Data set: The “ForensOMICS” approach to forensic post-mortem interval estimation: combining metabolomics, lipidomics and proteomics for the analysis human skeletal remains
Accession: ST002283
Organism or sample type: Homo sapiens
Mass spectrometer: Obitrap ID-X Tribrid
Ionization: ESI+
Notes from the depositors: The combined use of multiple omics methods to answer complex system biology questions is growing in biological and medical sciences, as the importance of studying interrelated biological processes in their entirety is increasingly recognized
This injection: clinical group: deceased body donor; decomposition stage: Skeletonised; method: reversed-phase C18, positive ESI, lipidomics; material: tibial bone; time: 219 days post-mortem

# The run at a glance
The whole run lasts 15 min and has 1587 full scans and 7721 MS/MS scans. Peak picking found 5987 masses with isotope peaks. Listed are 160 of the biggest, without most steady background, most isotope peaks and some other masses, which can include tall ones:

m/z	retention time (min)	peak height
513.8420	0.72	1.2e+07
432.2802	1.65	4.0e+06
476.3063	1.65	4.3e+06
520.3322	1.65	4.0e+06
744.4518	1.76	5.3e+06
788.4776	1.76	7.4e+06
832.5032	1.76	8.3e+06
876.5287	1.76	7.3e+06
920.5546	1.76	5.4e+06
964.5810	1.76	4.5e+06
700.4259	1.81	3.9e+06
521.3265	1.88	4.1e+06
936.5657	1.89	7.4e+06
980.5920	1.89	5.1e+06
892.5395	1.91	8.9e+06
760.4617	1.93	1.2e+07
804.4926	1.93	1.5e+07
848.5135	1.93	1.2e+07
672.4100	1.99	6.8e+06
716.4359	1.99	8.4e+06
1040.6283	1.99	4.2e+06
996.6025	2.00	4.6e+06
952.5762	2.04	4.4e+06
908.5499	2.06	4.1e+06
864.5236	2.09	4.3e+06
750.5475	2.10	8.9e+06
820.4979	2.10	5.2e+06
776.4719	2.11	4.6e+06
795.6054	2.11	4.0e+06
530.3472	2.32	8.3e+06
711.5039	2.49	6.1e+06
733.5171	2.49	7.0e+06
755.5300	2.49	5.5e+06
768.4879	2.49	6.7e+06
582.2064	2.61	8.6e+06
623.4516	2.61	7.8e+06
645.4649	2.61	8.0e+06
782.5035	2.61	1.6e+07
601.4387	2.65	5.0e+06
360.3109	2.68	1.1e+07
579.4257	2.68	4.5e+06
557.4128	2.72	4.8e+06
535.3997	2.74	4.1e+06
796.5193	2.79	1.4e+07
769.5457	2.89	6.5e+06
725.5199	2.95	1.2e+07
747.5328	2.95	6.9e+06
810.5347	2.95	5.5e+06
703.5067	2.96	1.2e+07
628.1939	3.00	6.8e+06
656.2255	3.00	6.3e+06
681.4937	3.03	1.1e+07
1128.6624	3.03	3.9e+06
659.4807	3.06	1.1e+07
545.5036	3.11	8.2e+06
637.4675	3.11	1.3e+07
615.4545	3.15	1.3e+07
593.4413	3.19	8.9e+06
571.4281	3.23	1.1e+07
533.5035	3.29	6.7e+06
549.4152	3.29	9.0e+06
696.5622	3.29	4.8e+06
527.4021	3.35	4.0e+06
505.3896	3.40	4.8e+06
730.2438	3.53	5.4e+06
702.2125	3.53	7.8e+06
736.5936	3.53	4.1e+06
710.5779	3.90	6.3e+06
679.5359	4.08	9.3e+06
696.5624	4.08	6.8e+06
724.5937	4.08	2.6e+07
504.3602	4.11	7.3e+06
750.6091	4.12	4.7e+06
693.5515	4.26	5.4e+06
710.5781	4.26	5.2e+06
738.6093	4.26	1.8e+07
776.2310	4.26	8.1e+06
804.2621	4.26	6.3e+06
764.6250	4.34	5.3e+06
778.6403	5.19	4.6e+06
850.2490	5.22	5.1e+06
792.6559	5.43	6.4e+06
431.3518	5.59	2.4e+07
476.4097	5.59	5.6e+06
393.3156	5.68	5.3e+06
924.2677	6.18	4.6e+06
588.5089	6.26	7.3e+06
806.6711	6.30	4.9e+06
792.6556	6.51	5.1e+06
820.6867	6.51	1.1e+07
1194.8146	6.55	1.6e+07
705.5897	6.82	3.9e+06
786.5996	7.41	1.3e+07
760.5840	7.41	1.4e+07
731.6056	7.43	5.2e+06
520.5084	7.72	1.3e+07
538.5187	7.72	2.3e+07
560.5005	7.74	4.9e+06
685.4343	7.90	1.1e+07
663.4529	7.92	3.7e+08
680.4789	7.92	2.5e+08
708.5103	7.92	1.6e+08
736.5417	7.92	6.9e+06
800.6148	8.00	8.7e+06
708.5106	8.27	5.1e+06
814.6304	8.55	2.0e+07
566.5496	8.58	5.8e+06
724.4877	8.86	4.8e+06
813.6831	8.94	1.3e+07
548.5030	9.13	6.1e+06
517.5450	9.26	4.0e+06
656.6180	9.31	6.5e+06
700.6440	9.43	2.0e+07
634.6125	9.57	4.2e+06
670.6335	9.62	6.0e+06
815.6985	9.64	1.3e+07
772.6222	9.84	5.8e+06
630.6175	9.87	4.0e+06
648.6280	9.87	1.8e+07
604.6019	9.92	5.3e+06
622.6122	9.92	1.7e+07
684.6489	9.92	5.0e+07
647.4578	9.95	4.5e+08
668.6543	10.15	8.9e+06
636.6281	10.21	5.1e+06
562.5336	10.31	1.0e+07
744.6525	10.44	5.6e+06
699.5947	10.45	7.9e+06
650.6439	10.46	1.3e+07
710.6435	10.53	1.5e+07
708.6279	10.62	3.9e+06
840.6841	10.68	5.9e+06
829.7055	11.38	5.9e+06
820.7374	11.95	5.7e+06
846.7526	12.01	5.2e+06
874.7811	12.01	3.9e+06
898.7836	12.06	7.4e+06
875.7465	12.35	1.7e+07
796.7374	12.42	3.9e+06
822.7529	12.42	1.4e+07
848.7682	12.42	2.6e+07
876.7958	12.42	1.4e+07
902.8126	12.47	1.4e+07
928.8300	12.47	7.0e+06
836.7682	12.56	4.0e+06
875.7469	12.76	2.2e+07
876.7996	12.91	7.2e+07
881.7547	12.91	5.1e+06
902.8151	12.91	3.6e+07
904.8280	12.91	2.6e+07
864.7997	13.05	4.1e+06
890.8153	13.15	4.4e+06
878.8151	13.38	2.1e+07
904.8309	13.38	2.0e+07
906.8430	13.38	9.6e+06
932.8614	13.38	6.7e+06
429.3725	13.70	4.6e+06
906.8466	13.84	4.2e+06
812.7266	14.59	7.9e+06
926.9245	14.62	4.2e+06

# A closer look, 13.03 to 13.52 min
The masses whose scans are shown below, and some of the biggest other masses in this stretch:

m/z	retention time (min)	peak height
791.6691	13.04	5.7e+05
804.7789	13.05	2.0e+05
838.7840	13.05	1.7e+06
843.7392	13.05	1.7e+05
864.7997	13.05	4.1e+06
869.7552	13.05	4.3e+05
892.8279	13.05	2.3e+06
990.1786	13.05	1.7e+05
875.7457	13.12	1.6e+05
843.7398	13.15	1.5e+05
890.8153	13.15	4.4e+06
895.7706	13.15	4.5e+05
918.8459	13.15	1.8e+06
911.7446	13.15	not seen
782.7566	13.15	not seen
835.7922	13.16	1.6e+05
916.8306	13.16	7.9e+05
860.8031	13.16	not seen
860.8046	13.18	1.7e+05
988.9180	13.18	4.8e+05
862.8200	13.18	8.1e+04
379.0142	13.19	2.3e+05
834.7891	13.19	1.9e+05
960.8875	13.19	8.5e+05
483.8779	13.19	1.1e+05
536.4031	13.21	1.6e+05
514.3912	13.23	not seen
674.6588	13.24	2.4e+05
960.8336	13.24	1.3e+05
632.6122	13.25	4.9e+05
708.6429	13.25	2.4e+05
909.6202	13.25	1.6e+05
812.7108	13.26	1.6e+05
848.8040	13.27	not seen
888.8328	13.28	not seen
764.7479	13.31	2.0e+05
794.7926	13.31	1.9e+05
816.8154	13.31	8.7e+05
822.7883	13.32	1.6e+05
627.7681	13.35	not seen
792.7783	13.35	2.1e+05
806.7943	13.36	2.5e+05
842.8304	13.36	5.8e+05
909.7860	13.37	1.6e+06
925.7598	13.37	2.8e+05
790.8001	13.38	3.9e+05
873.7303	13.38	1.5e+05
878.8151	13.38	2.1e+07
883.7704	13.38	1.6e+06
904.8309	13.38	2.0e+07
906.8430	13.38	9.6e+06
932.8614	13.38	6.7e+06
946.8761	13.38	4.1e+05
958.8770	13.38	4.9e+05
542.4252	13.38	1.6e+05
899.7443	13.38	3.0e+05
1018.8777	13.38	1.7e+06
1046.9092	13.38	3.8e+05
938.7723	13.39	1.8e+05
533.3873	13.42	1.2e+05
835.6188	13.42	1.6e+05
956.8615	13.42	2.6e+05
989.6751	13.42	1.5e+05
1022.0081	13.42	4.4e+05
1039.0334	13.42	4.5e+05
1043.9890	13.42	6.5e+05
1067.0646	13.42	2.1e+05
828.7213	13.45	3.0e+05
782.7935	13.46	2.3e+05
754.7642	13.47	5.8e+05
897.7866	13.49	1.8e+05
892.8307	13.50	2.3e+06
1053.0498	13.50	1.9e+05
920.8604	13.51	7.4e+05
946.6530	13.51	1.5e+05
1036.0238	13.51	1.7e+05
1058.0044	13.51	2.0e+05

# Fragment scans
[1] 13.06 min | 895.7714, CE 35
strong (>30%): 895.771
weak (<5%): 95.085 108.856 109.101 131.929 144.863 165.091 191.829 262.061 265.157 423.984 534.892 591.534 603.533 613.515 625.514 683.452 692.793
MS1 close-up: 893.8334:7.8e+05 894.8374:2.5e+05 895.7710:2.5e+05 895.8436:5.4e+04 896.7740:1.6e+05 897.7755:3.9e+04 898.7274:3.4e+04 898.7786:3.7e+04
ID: Ion C56H104NaO6+, likely [M+Na]+ of C56H104O6; structure open. Estimated probability 0.92. Likely class: Glycerolipids. A better scan would help confirm this.
Annotated peaks:
- 95.085 C7H11+
- 109.101 C8H13+
- 165.091 C10H13O2+
- 265.157 C19H21O+
- 591.534 C38H71O4+
- 625.514 C39H70NaO4+
- 895.771 precursor

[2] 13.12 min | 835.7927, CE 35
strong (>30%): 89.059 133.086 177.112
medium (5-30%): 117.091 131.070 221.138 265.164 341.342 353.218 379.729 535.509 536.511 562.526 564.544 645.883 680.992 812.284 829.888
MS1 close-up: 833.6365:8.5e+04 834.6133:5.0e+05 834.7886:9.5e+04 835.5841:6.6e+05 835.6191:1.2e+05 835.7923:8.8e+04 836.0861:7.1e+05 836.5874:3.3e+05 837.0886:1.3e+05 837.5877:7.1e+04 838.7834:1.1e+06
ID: Ion formula probably C53H104NO5+. The spectrum may be mixed.

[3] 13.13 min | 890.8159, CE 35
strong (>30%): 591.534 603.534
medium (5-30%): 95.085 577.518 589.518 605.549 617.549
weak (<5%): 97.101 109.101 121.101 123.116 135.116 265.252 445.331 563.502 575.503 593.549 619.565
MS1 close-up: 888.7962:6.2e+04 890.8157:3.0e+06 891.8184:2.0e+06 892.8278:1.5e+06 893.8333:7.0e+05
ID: Appears at about the same time as scan 1, and together they fit one molecule, C56H104O6, as [M+Na]+ there and [M+NH4]+ here. triacylglycerol; TG 53:2; C56H104O6; [M+NH4]+.
Annotated peaks:
- 95.085 C7H11+
- 109.101 C8H13+
- 265.252 C18H33O+
- 577.518 C37H69O4+
- 589.518 C38H69O4+
- 591.534 C38H71O4+
- 603.534 C39H71O4+
- 605.549 C39H73O4+
- 617.549 C40H73O4+

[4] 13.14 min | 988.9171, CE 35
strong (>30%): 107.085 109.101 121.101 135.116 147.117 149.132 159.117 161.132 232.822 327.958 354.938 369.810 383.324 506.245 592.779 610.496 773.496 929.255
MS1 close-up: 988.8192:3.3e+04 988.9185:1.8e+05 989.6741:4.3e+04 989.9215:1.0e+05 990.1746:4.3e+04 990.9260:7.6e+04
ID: Low-mass fragments fit 161.132 C12H17+, 159.117 C12H15+, 149.132 C11H17+, 147.117 C11H15+, 135.116 C10H15+, 121.101 C9H13+, 109.101 C8H13+, 107.085 C8H11+. No formula scored well. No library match.

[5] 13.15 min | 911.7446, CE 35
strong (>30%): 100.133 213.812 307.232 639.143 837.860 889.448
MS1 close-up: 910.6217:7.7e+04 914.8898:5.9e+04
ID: Composition C56H104KO6+; not identified further. Another ion of the same compound would help confirm this. Much of the strong signal is not assigned to this ion.

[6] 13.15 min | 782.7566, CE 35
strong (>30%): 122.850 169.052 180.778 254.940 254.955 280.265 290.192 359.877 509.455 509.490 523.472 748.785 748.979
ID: Ion formula probably C49H100NO5+.

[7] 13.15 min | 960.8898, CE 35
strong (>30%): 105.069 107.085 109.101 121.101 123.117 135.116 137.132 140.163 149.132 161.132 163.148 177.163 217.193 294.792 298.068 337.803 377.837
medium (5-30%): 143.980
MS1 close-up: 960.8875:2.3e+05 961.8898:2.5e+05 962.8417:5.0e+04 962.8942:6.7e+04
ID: Low-mass fragments fit 163.148 C12H19+, 161.132 C12H17+, 149.132 C11H17+, 137.132 C10H17+, 135.116 C10H15+, 123.117 C9H15+, 121.101 C9H13+, 109.101 C8H13+, 107.085 C8H11+, 105.069 C8H9+. No formula scored well. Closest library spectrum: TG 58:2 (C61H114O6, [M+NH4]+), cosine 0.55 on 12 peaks; too weak to name it.

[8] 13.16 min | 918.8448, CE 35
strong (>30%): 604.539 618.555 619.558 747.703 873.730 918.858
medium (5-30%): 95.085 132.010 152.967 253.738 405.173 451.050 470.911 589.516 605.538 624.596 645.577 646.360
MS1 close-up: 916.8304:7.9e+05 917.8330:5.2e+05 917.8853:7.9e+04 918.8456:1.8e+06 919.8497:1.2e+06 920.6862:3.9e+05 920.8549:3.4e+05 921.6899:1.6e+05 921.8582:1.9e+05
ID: Composition C58H112NO6+; not identified further.

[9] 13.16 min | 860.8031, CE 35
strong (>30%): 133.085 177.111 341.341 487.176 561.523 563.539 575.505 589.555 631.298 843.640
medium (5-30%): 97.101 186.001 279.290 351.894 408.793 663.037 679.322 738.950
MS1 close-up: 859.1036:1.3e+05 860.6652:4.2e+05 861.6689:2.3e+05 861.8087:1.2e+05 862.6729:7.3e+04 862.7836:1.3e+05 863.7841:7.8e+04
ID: Ion formula probably C55H106NO5+. A better scan would help confirm this. Estimated probability 0.75.
Annotated peaks:
- 97.101 C7H13+
- 341.341 C22H45O2+
- 561.523 C37H69O3+
- 563.539 C37H71O3+
- 589.555 C39H73O3+

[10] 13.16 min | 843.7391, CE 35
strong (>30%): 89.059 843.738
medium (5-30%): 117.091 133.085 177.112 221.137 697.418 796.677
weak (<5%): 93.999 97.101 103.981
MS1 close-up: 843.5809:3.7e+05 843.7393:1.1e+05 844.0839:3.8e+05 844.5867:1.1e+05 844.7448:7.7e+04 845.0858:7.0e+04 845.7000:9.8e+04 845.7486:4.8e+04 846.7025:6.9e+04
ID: Ion formula probably C52H100NaO6+. The spectrum may be mixed.
Annotated peaks:
- 97.101 C7H13+
- 117.091 C6H13O2+
- 843.738 precursor

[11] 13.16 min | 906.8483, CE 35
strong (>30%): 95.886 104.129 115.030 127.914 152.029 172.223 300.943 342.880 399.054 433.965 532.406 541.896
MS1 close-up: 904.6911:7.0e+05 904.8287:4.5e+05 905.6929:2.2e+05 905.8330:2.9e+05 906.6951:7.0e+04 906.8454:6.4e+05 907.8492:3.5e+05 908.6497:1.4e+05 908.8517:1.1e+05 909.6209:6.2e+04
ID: Ion formula probably C57H112NO6+. A better scan would help confirm this. Much of the strong signal is not assigned to this ion.

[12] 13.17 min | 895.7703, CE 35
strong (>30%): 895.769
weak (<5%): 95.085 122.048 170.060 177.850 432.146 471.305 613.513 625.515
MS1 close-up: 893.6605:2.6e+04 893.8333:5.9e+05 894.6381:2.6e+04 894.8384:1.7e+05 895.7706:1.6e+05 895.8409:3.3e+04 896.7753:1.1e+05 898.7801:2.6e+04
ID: Appears at about the same time as scan 3, and together they fit one molecule, C56H104O6, as [M+NH4]+ there and [M+Na]+ here. That would make the ion C56H104NaO6+.
Annotated peaks:
- 95.085 C7H11+
- 613.513 C38H70NaO4+
- 625.515 C39H70NaO4+
- 895.769 precursor

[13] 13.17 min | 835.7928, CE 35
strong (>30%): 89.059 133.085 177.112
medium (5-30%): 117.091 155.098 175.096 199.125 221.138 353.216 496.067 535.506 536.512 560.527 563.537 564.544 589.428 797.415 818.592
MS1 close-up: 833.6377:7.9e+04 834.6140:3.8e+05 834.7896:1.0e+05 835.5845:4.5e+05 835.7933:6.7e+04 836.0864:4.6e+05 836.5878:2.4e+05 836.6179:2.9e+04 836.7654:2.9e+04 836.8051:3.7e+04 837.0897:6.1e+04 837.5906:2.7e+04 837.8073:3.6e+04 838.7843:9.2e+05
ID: Ion formula probably C53H104NO5+. The spectrum may be mixed.

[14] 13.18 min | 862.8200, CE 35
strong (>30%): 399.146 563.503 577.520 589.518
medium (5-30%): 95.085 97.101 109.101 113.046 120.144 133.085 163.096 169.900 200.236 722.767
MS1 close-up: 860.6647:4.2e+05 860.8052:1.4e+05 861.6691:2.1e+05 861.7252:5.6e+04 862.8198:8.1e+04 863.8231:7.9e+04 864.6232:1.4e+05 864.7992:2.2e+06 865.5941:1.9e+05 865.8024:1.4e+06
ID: Ion formula probably C55H108NO5+. A better scan would help confirm this.

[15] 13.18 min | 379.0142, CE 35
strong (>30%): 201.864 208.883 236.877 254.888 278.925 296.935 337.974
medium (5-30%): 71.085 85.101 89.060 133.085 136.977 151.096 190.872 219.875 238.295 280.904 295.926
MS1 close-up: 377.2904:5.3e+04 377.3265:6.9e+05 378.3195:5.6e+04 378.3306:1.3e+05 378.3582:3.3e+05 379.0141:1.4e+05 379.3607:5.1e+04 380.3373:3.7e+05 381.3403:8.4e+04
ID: Likely inorganic or metal-containing ion. Estimated probability 0.80.

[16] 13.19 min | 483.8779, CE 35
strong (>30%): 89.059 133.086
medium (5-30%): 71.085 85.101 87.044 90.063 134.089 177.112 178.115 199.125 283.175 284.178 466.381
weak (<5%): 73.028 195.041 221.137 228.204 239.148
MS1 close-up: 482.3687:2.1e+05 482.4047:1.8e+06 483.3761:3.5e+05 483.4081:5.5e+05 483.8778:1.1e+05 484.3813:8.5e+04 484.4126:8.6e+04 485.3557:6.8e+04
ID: Low-mass fragments fit 89.059 C4H9O2+, 87.044 C4H7O2+, 85.101 C6H13+, 71.085 C5H11+. Possible markers: 89.059 (polyethylene glycol unit). No formula scored well. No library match. The spectrum may be mixed.

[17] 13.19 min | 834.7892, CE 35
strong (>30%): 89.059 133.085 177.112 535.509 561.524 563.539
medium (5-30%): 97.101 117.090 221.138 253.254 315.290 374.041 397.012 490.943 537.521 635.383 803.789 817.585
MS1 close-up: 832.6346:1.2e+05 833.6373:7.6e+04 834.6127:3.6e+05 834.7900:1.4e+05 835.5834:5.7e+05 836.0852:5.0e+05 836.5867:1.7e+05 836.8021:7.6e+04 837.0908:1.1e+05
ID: Ion formula probably C53H104NO5+. The spectrum may be mixed.
Annotated peaks:
- 97.101 C7H13+
- 117.090 C6H13O2+
- 535.509 C35H67O3+
- 537.521 C35H69O3+
- 561.524 C37H69O3+
- 563.539 C37H71O3+

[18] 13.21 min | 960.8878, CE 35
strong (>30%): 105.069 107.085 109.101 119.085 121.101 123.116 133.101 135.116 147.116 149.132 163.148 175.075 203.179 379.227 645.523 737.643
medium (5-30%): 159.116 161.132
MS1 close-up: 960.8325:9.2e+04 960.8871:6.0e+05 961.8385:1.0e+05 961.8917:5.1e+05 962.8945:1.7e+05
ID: Low-mass fragments fit 163.148 C12H19+, 161.132 C12H17+, 159.116 C12H15+, 149.132 C11H17+, 147.116 C11H15+, 135.116 C10H15+, 123.116 C9H15+, 121.101 C9H13+, 119.085 C9H11+, 109.101 C8H13+, 107.085 C8H11+, 105.069 C8H9+. No formula scored well. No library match.

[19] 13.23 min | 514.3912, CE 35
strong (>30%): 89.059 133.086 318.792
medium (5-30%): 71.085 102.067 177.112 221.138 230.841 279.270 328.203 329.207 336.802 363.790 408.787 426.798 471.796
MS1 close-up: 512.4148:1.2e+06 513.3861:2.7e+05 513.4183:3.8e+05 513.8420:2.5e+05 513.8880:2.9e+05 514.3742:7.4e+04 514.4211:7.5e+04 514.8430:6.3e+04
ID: Low-mass fragments fit 89.059 C4H9O2+, 71.085 C5H11+. Possible markers: 89.059 (polyethylene glycol unit). No formula scored well. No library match.

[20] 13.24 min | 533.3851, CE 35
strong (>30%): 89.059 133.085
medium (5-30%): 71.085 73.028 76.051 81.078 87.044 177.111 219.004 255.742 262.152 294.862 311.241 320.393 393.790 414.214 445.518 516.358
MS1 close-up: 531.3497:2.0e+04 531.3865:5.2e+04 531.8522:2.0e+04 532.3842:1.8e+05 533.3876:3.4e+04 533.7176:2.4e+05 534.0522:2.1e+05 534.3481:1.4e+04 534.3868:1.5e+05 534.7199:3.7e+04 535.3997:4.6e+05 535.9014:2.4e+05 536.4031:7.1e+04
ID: Low-mass fragments fit 89.059 C4H9O2+, 87.044 C4H7O2+, 73.028 C3H5O2+, 71.085 C5H11+. Possible markers: 89.059 (polyethylene glycol unit). No formula scored well. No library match. The spectrum may be mixed.

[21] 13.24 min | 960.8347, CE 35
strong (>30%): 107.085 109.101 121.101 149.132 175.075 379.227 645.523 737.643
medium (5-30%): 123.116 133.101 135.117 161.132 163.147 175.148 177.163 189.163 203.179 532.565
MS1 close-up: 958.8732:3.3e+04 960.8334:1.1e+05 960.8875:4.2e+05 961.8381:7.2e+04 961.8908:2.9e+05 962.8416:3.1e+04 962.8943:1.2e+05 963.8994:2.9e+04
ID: Low-mass fragments fit 163.147 C12H19+, 161.132 C12H17+, 149.132 C11H17+, 135.117 C10H15+, 123.116 C9H15+, 121.101 C9H13+, 109.101 C8H13+, 107.085 C8H11+. No formula scored well. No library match. The spectrum may be mixed.

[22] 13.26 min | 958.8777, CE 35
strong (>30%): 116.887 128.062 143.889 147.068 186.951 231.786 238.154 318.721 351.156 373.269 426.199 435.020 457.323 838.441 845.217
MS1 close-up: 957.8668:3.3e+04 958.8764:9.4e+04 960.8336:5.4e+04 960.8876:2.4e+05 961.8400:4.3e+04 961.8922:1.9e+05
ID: Ion formula probably C61H116NO6+. Much of the strong signal is not assigned to this ion.

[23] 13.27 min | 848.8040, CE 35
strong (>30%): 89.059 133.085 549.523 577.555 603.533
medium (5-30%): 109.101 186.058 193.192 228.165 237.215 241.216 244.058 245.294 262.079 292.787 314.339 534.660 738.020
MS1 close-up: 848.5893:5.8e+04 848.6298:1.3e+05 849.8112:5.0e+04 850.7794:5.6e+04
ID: Ion formula probably C54H106NO5+.

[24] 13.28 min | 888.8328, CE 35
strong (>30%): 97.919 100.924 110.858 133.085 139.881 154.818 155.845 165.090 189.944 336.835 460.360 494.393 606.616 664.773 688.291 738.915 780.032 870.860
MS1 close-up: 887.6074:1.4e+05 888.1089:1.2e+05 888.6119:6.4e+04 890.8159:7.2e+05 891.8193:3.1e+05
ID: Ion formula probably C57H110NO5+. A better scan would help confirm this. Much of the strong signal is not assigned to this ion.

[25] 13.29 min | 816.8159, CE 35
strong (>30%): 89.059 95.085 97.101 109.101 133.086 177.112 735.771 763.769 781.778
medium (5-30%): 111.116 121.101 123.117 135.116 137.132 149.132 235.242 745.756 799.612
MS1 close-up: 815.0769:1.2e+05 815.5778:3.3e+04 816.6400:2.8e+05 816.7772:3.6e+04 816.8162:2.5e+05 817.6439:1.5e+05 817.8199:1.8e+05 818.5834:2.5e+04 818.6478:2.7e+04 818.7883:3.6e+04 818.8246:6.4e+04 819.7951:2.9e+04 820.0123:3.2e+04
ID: Ion formula probably C54H106NO3+. Estimated probability 0.66. The spectrum may be mixed.
Annotated peaks:
- 95.085 C7H11+
- 97.101 C7H13+
- 109.101 C8H13+
- 111.116 C8H15+
- 121.101 C9H13+
- 123.117 C9H15+
- 135.116 C10H15+
- 137.132 C10H17+
- 149.132 C11H17+
- 235.242 C17H31+
- 735.771 C53H99+
- 745.756 C54H97+
- 763.769 C54H99O+ loss of 2 H2O + NH3
- 781.778 C54H101O2+ loss of H2O + NH3
Ranked candidates for C54H102O3 [M+NH4]+:
- 0.10 C=CCCCCCCCCCCCCCCCC(O)C(CC=CCCCCC)OC(CC=CCCCCC)C(O)CCCCCCCCCCCCCCCC=C
- 0.07 C=C1C(=O)OC(C)(CCCCCCCCCCCCCCCCCCCCCCCCCCCCCCCCCCCCC=CCCCCCCCCCC)C1O (in silico)
- 0.05 3-pentacont-1-enyloxolane-2,5-dione, CCCCCCCCCCCCCCCCCCCCCCCCCCCCCCCCCCCCCCCCCCCCCCCCC=CC1CC(=O)OC1=O
- 0.78 other

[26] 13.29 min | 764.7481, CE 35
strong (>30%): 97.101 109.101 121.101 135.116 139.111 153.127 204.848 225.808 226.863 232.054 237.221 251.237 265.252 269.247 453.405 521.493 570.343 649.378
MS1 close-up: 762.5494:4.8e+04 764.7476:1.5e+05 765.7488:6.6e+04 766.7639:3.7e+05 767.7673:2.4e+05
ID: Ion C49H98NO4+, likely [M+NH4]+ of C49H94O4; structure open. Estimated probability 0.71.
Annotated peaks:
- 97.101 C7H13+
- 109.101 C8H13+
- 121.101 C9H13+
- 135.116 C10H15+
- 139.111 C9H15O+
- 153.127 C10H17O+
- 237.221 C16H29O+
- 251.237 C17H31O+
- 265.252 C18H33O+
- 269.247 C17H33O2+
- 521.493 C34H65O3+

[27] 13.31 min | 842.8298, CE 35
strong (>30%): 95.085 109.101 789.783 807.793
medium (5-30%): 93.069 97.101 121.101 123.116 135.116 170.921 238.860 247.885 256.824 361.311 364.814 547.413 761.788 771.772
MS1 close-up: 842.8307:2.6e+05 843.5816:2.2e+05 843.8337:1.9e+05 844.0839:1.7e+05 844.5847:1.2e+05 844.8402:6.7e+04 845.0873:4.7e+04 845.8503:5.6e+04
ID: Ion formula probably C56H108NO3+. Estimated probability 0.82.
Annotated peaks:
- 93.069 C7H9+
- 95.085 C7H11+
- 97.101 C7H13+
- 109.101 C8H13+
- 121.101 C9H13+
- 123.116 C9H15+
- 135.116 C10H15+
- 761.788 C55H101+
- 771.772 C56H99+
- 789.783 C56H101O+ loss of 2 H2O + NH3
- 807.793 C56H103O2+ loss of H2O + NH3

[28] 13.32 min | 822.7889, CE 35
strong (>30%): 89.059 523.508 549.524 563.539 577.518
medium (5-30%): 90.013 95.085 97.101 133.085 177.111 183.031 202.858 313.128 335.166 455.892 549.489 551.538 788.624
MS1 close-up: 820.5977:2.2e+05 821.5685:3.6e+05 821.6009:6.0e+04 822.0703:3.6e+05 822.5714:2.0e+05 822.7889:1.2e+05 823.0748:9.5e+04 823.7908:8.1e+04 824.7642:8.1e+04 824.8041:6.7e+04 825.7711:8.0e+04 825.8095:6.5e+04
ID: Ion formula probably C52H104NO5+. A better scan would help confirm this. Estimated probability 0.73. The spectrum may be mixed.
Annotated peaks:
- 95.085 C7H11+
- 97.101 C7H13+
- 523.508 C34H67O3+
- 549.524 C36H69O3+
- 551.538 C36H71O3+
- 563.539 C37H71O3+

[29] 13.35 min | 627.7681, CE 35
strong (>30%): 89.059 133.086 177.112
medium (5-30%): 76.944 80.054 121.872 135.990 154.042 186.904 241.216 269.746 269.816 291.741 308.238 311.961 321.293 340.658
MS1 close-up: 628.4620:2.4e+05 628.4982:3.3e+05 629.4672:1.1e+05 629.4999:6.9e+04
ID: Low-mass fragments fit 89.059 C4H9O2+. Possible markers: 89.059 (polyethylene glycol unit). No formula scored well. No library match.

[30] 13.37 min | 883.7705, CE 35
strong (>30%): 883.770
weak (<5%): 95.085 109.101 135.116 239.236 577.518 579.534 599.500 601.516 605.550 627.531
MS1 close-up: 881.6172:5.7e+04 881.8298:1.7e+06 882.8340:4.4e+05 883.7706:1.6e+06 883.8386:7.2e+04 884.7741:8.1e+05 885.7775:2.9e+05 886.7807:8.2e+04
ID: Ion C55H104NaO6+, likely [M+Na]+ of C55H104O6; structure open. Estimated probability 0.98. Likely class: Glycerolipids.
Annotated peaks:
- 95.085 C7H11+
- 109.101 C8H13+
- 135.116 C10H15+
- 239.236 C16H31O+
- 577.518 C37H69O4+
- 579.534 C37H71O4+
- 599.500 C37H68NaO4+
- 605.550 C39H73O4+
- 627.531 C39H72NaO4+
- 883.770 precursor

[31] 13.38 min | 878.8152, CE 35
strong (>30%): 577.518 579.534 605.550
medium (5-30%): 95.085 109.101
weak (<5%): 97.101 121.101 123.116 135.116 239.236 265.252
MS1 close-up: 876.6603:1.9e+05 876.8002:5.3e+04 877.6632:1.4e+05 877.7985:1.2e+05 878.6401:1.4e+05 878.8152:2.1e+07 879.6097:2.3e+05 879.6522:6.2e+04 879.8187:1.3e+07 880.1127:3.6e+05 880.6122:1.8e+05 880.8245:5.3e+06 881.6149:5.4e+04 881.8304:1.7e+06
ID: Comes out with scan 30, and the two masses fit one molecule, C55H104O6, as [M+Na]+ there and [M+NH4]+ here. Lipid: TG 52:1 (C55H104O6, [M+NH4]+). Only the total of carbons and double bonds is known.
Annotated peaks:
- 95.085 C7H11+
- 97.101 C7H13+
- 109.101 C8H13+
- 265.252 C18H33O+
- 577.518 C37H69O4+
- 579.534 C37H71O4+
- 605.550 C39H73O4+

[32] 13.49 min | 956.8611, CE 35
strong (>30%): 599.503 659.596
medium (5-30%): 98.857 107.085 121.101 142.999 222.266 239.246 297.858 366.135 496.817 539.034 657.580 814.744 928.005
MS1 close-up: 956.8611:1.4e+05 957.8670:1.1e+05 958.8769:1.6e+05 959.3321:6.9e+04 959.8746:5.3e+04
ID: Ion formula probably C61H114NO6+.
Annotated peaks:
- 107.085 C8H11+
- 121.101 C9H13+
- 599.503 C39H67O4+
- 657.580 C43H77O4+
- 659.596 C43H79O4+

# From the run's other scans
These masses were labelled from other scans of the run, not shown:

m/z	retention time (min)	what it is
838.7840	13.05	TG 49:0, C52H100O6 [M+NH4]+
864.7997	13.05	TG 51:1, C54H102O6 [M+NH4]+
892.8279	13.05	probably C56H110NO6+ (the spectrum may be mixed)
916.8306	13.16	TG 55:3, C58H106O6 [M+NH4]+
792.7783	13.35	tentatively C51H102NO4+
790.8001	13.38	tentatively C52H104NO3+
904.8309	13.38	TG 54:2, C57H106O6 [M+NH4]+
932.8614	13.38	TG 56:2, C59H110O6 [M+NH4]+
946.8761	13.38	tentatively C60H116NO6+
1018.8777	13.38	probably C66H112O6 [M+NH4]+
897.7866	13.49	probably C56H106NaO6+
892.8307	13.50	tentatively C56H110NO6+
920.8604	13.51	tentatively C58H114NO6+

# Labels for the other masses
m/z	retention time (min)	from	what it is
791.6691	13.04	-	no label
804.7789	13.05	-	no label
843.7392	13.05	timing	probably [M+Na]+ of the molecule that gives 838.7840 (TG 49:0)
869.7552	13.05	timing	probably [M+Na]+ of the molecule that gives 864.7997 (TG 51:1)
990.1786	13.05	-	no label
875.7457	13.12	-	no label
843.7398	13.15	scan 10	tentatively C52H100NaO6+ (the spectrum may be mixed)
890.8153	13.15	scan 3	TG 53:2, C56H104O6 [M+NH4]+
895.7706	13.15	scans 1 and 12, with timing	probably [M+Na]+ of the molecule that gives 890.8153 (TG 53:2)
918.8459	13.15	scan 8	probably C58H112NO6+
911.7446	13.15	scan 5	probably C56H104KO6+ (the spectrum may be mixed) (not in the survey scan, so doubtful)
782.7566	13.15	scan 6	tentatively C49H100NO5+ (not in the survey scan, so doubtful)
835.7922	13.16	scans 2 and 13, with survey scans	probably an isotope peak of 834.7891
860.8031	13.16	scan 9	tentatively C55H106NO5+ (not in the survey scan, so doubtful)
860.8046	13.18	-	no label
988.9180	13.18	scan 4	no label
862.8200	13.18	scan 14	tentatively C55H108NO5+
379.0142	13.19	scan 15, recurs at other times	probably an inorganic or metal-containing ion (perhaps background, or a peak's tail)
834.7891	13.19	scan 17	tentatively C53H104NO5+ (the spectrum may be mixed)
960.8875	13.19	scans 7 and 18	no label
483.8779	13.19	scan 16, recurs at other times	no label (perhaps background, or a peak's tail)
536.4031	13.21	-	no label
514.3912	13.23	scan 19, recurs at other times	no label (perhaps background, or a peak's tail)
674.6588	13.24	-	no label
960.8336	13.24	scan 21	no label
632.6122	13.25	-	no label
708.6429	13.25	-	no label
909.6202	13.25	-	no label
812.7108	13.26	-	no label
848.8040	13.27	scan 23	tentatively C54H106NO5+ (not in the survey scan, so doubtful)
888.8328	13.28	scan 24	tentatively C57H110NO5+ (the spectrum may be mixed) (not in the survey scan, so doubtful)
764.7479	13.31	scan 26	probably C49H94O4 [M+NH4]+
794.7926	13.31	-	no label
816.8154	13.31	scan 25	tentatively C54H106NO3+ (the spectrum may be mixed)
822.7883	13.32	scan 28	tentatively C52H104NO5+ (the spectrum may be mixed)
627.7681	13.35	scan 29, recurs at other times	no label (perhaps background, or a peak's tail)
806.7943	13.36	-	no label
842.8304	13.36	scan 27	tentatively C56H108NO3+
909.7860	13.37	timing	probably [M+Na]+ of the molecule that gives 904.8309 (TG 54:2)
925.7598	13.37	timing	probably [M+K]+ of the molecule that gives 904.8309 (TG 54:2)
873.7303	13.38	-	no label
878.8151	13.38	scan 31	TG 52:1, C55H104O6 [M+NH4]+
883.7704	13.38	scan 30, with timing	probably [M+Na]+ of the molecule that gives 878.8151 (TG 52:1)
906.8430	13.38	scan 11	tentatively C57H112NO6+ (the spectrum may be mixed)
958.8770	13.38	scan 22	tentatively C61H116NO6+ (the spectrum may be mixed)
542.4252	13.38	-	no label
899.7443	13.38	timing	probably [M+K]+ of the molecule that gives 878.8151 (TG 52:1)
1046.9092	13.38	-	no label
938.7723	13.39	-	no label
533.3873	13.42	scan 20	no label
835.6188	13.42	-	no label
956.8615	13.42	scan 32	tentatively C61H114NO6+
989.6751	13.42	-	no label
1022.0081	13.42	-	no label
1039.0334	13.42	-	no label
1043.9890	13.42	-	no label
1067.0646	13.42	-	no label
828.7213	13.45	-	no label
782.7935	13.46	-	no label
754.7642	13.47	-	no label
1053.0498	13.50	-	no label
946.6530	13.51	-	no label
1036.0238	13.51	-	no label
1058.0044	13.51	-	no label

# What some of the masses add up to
- At 13.05 min, 2 masses probably come from one molecule, TG 51:1 (C54H102O6): 864.7997 [M+NH4]+ and 869.7552 [M+Na]+.
- At 13.05 min, 2 masses probably come from one molecule, TG 49:0 (C52H100O6): 838.7840 [M+NH4]+ and 843.7392 [M+Na]+.
- At 13.15 min, 2 masses probably come from one molecule, TG 53:2 (C56H104O6): 890.8153 [M+NH4]+ and 895.7706 [M+Na]+.
- At 13.38 min, 3 masses probably come from one molecule, TG 52:1 (C55H104O6): 878.8151 [M+NH4]+, 883.7704 [M+Na]+ and 899.7443 [M+K]+.
- At 13.38 min, 3 masses probably come from one molecule, TG 54:2 (C57H106O6): 904.8309 [M+NH4]+, 909.7860 [M+Na]+ and 925.7598 [M+K]+.